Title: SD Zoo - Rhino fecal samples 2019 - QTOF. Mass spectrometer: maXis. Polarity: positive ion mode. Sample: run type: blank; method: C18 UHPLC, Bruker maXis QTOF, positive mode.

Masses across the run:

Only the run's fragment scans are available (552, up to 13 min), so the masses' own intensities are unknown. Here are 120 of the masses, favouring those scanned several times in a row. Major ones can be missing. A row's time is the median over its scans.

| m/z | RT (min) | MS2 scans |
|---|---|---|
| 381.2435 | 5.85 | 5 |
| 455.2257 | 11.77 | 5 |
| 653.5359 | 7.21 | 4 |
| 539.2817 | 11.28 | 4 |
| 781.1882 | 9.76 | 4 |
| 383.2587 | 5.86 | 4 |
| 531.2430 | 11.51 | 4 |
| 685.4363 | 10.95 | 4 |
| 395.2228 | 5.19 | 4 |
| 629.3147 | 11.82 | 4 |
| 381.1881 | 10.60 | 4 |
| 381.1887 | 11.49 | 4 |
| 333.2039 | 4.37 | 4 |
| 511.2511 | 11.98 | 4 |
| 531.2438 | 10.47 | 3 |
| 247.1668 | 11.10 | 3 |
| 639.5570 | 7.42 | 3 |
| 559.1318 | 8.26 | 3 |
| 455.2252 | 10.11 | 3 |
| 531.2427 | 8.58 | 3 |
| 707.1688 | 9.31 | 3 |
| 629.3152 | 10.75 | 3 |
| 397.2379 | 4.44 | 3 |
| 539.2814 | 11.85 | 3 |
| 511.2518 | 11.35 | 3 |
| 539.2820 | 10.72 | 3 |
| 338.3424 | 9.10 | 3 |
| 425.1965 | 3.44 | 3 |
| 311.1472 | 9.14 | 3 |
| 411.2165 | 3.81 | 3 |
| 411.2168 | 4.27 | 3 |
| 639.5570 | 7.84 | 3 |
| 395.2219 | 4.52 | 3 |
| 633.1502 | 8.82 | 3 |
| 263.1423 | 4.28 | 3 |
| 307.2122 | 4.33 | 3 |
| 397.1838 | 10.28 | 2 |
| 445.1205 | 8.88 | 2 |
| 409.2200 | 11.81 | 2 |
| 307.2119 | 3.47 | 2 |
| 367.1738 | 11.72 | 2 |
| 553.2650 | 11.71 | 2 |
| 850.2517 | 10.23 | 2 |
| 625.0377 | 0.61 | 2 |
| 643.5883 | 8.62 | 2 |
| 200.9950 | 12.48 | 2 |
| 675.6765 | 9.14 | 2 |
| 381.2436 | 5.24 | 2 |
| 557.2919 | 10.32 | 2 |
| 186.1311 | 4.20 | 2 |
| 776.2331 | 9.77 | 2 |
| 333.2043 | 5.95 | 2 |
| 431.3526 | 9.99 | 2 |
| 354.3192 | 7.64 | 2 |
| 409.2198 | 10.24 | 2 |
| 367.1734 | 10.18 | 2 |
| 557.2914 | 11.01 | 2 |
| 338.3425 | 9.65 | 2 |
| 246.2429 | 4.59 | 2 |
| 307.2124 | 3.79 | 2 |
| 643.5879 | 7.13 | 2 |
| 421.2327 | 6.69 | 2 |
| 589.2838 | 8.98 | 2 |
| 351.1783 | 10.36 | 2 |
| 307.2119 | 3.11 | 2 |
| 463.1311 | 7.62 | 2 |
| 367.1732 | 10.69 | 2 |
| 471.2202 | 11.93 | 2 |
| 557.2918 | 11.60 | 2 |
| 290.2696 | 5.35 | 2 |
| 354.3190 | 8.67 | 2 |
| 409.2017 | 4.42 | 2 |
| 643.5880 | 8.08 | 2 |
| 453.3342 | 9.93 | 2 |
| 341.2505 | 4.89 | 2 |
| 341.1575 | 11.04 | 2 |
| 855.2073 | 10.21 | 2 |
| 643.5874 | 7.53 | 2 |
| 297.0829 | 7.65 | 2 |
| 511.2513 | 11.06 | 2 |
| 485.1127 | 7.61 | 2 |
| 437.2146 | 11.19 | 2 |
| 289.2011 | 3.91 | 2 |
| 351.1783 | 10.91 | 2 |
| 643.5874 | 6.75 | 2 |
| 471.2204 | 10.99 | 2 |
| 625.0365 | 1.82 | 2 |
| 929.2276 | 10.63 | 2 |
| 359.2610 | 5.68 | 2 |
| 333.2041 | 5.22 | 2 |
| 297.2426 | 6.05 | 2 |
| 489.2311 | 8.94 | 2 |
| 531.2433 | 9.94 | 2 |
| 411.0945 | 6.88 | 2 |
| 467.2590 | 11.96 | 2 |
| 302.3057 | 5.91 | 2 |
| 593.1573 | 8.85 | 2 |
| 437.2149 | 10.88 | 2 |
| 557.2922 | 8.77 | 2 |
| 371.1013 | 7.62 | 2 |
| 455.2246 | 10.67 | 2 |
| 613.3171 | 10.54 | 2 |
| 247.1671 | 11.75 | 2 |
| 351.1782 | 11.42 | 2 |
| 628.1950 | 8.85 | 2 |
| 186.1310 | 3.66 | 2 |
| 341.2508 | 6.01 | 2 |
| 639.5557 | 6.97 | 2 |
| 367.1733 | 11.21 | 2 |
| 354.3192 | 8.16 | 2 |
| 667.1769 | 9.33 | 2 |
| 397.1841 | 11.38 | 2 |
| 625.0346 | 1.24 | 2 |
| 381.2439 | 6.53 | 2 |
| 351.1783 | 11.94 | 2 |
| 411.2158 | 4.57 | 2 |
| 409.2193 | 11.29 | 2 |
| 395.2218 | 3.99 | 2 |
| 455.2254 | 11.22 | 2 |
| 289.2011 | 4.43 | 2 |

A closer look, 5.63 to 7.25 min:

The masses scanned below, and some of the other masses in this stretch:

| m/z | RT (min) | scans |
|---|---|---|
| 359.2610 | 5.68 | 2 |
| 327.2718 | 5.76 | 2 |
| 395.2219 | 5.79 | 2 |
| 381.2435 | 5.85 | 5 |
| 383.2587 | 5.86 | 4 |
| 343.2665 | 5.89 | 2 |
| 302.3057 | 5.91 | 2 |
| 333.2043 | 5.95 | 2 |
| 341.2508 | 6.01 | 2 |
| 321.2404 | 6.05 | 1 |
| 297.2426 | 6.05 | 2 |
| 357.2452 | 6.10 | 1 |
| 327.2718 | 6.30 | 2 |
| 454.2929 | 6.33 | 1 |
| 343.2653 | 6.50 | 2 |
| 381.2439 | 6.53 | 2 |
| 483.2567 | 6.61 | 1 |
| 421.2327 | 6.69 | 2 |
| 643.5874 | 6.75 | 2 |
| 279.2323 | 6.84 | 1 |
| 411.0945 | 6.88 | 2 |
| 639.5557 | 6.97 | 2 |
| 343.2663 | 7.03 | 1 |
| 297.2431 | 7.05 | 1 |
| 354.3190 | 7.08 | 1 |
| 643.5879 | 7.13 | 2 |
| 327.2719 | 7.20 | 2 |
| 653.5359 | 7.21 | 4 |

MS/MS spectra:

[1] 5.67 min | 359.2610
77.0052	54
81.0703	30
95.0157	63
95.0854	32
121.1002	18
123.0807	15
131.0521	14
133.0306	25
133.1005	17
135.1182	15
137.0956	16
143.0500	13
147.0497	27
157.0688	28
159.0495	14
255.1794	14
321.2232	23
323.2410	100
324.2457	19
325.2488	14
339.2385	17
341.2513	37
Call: Neutral losses: H2O to 341.2513, 2 H2O to 323.2410. By mass alone: 135.1182 C10H15+, 95.0854 C7H11+, 81.0703 C6H9+. Candidate ion formulas, none certain: C20H39O3S+, score 0.49.

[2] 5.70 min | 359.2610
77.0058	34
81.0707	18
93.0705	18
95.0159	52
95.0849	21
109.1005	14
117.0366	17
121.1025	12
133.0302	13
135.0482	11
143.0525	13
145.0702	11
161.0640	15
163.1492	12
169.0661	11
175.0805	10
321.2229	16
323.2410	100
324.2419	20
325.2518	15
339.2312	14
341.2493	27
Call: Neutral losses: H2O to 341.2493, 2 H2O to 323.2410. Candidate ion formulas, none certain: C20H39O3S+, score 0.56. Assuming C20H39O3S+: peaks explained: 341.2493 C20H37O2S+, 323.2410 C20H35OS+, 163.1492 C12H19+, 161.0640 C7H13O2S+, 143.0525 C7H11OS+, 135.0482 C5H11O2S+, 121.1025 C9H13+, 117.0366 C5H9OS+, 109.1005 C8H13+, 95.0849 C7H11+, 95.0159 C2H7O2S+, 93.0705 C7H9+, 81.0707 C6H9+, 77.0058 C2H5OS+.

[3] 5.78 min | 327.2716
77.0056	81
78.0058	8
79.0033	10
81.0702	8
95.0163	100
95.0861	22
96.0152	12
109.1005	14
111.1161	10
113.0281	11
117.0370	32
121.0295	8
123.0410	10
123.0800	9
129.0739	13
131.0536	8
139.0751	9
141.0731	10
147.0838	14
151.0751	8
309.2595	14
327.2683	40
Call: Neutral losses: H2O to 309.2595. By mass alone: 111.1161 C8H15+, 95.0861 C7H11+, 81.0702 C6H9+.

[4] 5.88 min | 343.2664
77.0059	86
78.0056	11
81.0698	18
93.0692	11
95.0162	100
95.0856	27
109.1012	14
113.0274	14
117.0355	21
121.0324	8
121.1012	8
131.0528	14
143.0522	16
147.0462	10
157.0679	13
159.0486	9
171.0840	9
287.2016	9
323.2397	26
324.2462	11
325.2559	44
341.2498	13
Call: Neutral losses: H2O to 325.2559. By mass alone: 121.1012 C9H13+, 109.1012 C8H13+, 95.0856 C7H11+, 81.0698 C6H9+. Candidate ion formulas, none certain: C20H39O2S+, score 0.16.

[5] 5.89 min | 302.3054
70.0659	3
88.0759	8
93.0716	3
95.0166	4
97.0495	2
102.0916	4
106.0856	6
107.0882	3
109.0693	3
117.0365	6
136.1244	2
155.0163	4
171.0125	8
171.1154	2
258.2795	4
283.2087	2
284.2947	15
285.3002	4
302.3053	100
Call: Ion C18H40NO2+, likely [M+H]+ of C18H39NO2; structure open.

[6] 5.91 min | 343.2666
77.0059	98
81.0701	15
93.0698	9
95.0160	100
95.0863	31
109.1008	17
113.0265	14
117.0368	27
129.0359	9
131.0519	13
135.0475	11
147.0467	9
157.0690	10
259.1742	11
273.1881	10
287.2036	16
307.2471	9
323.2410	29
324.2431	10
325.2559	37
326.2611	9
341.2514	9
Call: Best ion formula, uncertain: C20H39O2S+. Confidence 0.52.
Peak assignments: 77.0059 = C2H5OS+; 81.0701 = C6H9+; 93.0698 = C7H9+; 95.0160 = C2H7O2S+; 95.0863 = C7H11+; 109.1008 = C8H13+; 117.0368 = C5H9OS+; 129.0359 = C6H9OS+; 131.0519 = C6H11OS+; 135.0475 = C5H11O2S+; 147.0467 = C6H11O2S+; 157.0690 = C8H13OS+; 259.1742 = C14H27O2S+; 273.1881 = C15H29O2S+; 287.2036 = C16H31O2S+; 307.2471 = C20H35S+; 325.2559 = C20H37OS+
Ranked candidates for C20H38O2S [M+H]+: CCCCCC=CCC=CCCCCCCCCS(=O)CCO (in silico), p=0.10; other, p=0.90

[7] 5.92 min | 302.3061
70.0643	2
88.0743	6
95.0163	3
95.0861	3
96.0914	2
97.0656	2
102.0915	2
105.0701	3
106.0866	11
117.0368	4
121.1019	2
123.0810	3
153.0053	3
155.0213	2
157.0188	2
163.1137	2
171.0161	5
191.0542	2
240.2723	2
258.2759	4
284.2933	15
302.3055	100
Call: The ion is C18H40NO2+.

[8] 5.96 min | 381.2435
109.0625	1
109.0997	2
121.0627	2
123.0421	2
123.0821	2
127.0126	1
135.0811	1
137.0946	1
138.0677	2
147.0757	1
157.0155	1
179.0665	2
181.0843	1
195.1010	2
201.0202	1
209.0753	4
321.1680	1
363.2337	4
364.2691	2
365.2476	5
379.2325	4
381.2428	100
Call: Best ion formula, uncertain: C25H33O3+.

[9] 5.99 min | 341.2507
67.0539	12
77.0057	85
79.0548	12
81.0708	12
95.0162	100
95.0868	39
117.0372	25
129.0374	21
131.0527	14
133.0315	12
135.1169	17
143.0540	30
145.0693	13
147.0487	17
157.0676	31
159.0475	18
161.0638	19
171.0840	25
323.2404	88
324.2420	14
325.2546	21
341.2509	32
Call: Neutral losses: H2O to 323.2404. By mass alone: 135.1169 C10H15+, 95.0868 C7H11+, 81.0708 C6H9+, 79.0548 C6H7+, 67.0539 C5H7+. Candidate ion formulas, none certain: C20H37O2S+, score 0.17.

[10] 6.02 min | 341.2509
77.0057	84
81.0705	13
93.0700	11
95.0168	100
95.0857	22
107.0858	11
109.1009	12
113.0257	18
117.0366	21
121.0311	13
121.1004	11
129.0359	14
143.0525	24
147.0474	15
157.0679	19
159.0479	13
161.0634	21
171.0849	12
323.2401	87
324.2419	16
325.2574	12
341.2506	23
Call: Neutral losses: H2O to 323.2401. Candidate ion formulas, none certain: C20H37O2S+, score 0.56. Assuming C20H37O2S+: fragments: 323.2401 C20H35OS+, 171.0849 C9H15OS+, 161.0634 C7H13O2S+, 159.0479 C7H11O2S+, 157.0679 C8H13OS+, 147.0474 C6H11O2S+, 143.0525 C7H11OS+, 129.0359 C6H9OS+, 121.1004 C9H13+, 121.0311 C4H9O2S+, 117.0366 C5H9OS+, 109.1009 C8H13+, 107.0858 C8H11+, 95.0857 C7H11+, 95.0168 C2H7O2S+, 93.0700 C7H9+, 81.0705 C6H9+, 77.0057 C2H5OS+.

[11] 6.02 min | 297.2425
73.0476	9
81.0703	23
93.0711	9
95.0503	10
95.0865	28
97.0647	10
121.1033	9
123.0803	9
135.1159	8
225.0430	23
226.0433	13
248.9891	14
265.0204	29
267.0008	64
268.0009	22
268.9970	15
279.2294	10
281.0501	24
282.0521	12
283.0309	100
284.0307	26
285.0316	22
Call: The ion is C18H33O3+. Some main peaks are unassigned, so the spectrum may be mixed.

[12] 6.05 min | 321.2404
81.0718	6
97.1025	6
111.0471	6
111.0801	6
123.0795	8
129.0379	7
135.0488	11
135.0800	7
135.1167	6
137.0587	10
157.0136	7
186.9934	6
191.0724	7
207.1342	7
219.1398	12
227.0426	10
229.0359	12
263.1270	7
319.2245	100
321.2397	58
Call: By mass alone: 135.1167 C10H15+, 97.1025 C7H13+. Candidate ion formulas, none certain: C20H33O3+, score 0.22.

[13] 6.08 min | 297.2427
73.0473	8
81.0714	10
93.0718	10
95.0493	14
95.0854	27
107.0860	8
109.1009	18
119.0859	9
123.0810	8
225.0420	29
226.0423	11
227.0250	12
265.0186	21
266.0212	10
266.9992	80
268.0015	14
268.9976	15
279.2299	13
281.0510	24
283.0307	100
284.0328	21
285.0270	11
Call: The ion is C18H33O3+. This scan alone may not settle the call. Some main peaks are unassigned, so the spectrum may be mixed.

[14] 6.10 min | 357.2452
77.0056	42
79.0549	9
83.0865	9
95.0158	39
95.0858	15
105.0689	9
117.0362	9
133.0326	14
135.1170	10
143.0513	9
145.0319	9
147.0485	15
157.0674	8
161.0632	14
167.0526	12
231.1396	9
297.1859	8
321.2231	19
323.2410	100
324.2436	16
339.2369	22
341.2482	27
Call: Neutral losses: 2 H2O to 321.2231. By mass alone: 135.1170 C10H15+, 95.0858 C7H11+, 83.0865 C6H11+, 79.0549 C6H7+. Candidate ion formulas, none certain: C20H37O3S+, score 0.46.

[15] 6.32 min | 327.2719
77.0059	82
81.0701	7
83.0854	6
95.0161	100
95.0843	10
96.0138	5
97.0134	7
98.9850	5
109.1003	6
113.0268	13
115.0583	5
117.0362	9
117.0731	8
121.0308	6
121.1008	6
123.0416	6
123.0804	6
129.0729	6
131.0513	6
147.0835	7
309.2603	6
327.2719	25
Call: By mass alone: 83.0854 C6H11+, 81.0701 C6H9+.

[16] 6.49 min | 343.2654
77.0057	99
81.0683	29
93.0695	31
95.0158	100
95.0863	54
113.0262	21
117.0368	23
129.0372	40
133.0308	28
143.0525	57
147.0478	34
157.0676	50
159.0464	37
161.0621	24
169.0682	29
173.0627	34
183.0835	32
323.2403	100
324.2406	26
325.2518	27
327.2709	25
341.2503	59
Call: By mass alone: 95.0863 C7H11+.

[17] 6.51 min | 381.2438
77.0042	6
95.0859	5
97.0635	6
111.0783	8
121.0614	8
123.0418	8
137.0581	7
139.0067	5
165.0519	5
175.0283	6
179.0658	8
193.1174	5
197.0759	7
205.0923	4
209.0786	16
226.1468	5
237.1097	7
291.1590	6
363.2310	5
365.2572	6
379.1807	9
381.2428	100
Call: By mass alone: 95.0859 C7H11+.

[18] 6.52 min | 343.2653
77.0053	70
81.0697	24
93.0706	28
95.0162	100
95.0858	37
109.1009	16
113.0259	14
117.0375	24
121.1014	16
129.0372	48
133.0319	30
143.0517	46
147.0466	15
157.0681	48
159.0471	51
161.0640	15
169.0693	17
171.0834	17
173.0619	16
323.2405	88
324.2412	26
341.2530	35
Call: By mass alone: 121.1014 C9H13+, 109.1009 C8H13+, 95.0858 C7H11+, 93.0706 C7H9+, 81.0697 C6H9+.

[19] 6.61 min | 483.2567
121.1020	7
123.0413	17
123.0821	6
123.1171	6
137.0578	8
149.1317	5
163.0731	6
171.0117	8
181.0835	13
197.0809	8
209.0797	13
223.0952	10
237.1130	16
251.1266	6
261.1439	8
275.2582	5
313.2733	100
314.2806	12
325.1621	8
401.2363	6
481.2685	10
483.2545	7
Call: By mass alone: 123.1171 C9H15+, 121.1020 C9H13+.

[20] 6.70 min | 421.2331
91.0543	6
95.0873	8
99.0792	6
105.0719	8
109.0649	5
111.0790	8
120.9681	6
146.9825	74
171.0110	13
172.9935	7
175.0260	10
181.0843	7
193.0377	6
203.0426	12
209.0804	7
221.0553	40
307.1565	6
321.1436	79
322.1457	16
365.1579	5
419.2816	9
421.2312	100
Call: [M+Na]+ of C18H39O7P; best candidate, uncertain: Tri(butoxyethyl)phosphate, CCCCOCCOP(=O)(OCCOCCCC)OCCOCCCC. Confidence 0.62. Class: Organic phosphoric acids and derivatives.
Peak assignments: 91.0543 = C7H7+; 109.0649 = C7H9O+; 111.0790 = C5H12NaO+; 120.9681 = C2H2O4P+; 146.9825 = C2H5NaO4P+; 221.0553 = C6H15NaO5P+; 321.1436 = C12H27NaO6P+; 421.2312 = C18H39NaO7P+ precursor
Ranked candidates for C18H39O7P [M+Na]+: Tri(butoxyethyl)phosphate, CCCCOCCOP(=O)(OCCOCCCC)OCCOCCCC, p=0.67; other, p=0.33

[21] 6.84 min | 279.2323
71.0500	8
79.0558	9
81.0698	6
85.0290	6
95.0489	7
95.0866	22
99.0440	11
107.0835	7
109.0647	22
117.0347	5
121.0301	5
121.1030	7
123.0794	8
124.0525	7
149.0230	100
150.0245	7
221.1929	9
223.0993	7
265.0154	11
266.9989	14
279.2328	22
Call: Best ion formula, uncertain: C18H31O2+. Some main peaks are unassigned, so the spectrum may be mixed.

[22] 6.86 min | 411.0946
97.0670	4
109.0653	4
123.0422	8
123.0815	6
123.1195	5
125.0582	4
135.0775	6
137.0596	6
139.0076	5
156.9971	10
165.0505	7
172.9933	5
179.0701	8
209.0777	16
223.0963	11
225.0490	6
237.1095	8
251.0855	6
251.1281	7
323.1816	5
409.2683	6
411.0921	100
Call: By mass alone: 123.0815 C8H11O+.

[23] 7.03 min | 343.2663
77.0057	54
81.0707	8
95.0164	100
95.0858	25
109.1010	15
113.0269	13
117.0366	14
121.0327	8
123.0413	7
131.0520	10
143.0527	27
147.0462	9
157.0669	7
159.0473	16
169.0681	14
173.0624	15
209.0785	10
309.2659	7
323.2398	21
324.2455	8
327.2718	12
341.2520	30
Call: By mass alone: 109.1010 C8H13+, 95.0858 C7H11+, 81.0707 C6H9+.

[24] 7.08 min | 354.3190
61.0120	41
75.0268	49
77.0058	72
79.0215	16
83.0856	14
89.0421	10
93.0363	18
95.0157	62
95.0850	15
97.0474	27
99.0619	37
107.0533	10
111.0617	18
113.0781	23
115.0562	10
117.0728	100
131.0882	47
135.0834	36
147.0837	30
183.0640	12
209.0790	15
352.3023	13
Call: By mass alone: 83.0856 C6H11+.

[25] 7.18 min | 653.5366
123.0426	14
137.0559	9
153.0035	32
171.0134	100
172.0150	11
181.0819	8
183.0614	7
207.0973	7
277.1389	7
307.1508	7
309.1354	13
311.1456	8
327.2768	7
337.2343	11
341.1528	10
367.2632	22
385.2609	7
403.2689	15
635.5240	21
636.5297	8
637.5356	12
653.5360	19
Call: Neutral losses: H2O to 635.5240.

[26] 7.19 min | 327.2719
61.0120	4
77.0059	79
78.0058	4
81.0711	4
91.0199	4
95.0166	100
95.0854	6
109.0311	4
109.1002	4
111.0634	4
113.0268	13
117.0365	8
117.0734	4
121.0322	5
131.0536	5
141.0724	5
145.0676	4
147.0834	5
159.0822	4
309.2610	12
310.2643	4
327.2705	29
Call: Neutral losses: H2O to 309.2610. By mass alone: 95.0854 C7H11+.

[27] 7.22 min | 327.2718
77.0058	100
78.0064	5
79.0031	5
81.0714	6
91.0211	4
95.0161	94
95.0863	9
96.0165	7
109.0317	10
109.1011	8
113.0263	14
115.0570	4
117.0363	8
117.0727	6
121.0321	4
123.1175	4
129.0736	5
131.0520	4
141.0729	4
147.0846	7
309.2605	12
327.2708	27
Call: Neutral losses: H2O to 309.2605. By mass alone: 109.1011 C8H13+, 95.0863 C7H11+.

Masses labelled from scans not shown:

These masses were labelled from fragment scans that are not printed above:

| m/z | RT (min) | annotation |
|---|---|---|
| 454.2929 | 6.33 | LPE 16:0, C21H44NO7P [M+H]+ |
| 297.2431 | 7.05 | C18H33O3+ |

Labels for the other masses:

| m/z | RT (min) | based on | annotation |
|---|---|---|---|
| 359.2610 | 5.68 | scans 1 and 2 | unknown |
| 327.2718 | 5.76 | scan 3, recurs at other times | unknown (perhaps background, or a peak's tail) |
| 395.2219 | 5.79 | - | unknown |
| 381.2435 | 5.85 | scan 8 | tentatively C25H33O3+ |
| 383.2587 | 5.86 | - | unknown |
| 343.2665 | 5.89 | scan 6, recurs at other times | tentatively C20H39O2S+ (perhaps background, or a peak's tail) |
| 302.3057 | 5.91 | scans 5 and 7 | probably C18H39NO2 [M+H]+ |
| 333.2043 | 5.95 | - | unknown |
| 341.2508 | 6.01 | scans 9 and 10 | unknown |
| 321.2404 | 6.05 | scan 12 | unknown |
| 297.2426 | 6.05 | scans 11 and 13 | probably C18H33O3+ (the spectrum may be mixed) |
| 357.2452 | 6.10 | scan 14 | unknown |
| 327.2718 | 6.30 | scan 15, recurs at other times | unknown (perhaps background, or a peak's tail) |
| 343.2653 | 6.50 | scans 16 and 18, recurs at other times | unknown (perhaps background, or a peak's tail) |
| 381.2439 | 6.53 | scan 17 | unknown |
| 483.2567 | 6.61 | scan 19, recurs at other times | unknown (perhaps background, or a peak's tail) |
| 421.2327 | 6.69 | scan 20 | tentatively Tri(butoxyethyl)phosphate, C18H39O7P [M+Na]+, usually a lab contaminant |
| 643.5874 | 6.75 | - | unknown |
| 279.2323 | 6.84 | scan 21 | tentatively C18H31O2+ (the spectrum may be mixed) |
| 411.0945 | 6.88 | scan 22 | unknown |
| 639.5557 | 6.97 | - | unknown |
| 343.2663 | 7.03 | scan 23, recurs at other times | unknown (perhaps background, or a peak's tail) |
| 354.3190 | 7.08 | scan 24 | unknown |
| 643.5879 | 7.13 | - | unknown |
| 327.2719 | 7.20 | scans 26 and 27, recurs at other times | unknown (perhaps background, or a peak's tail) |
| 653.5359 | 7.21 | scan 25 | unknown |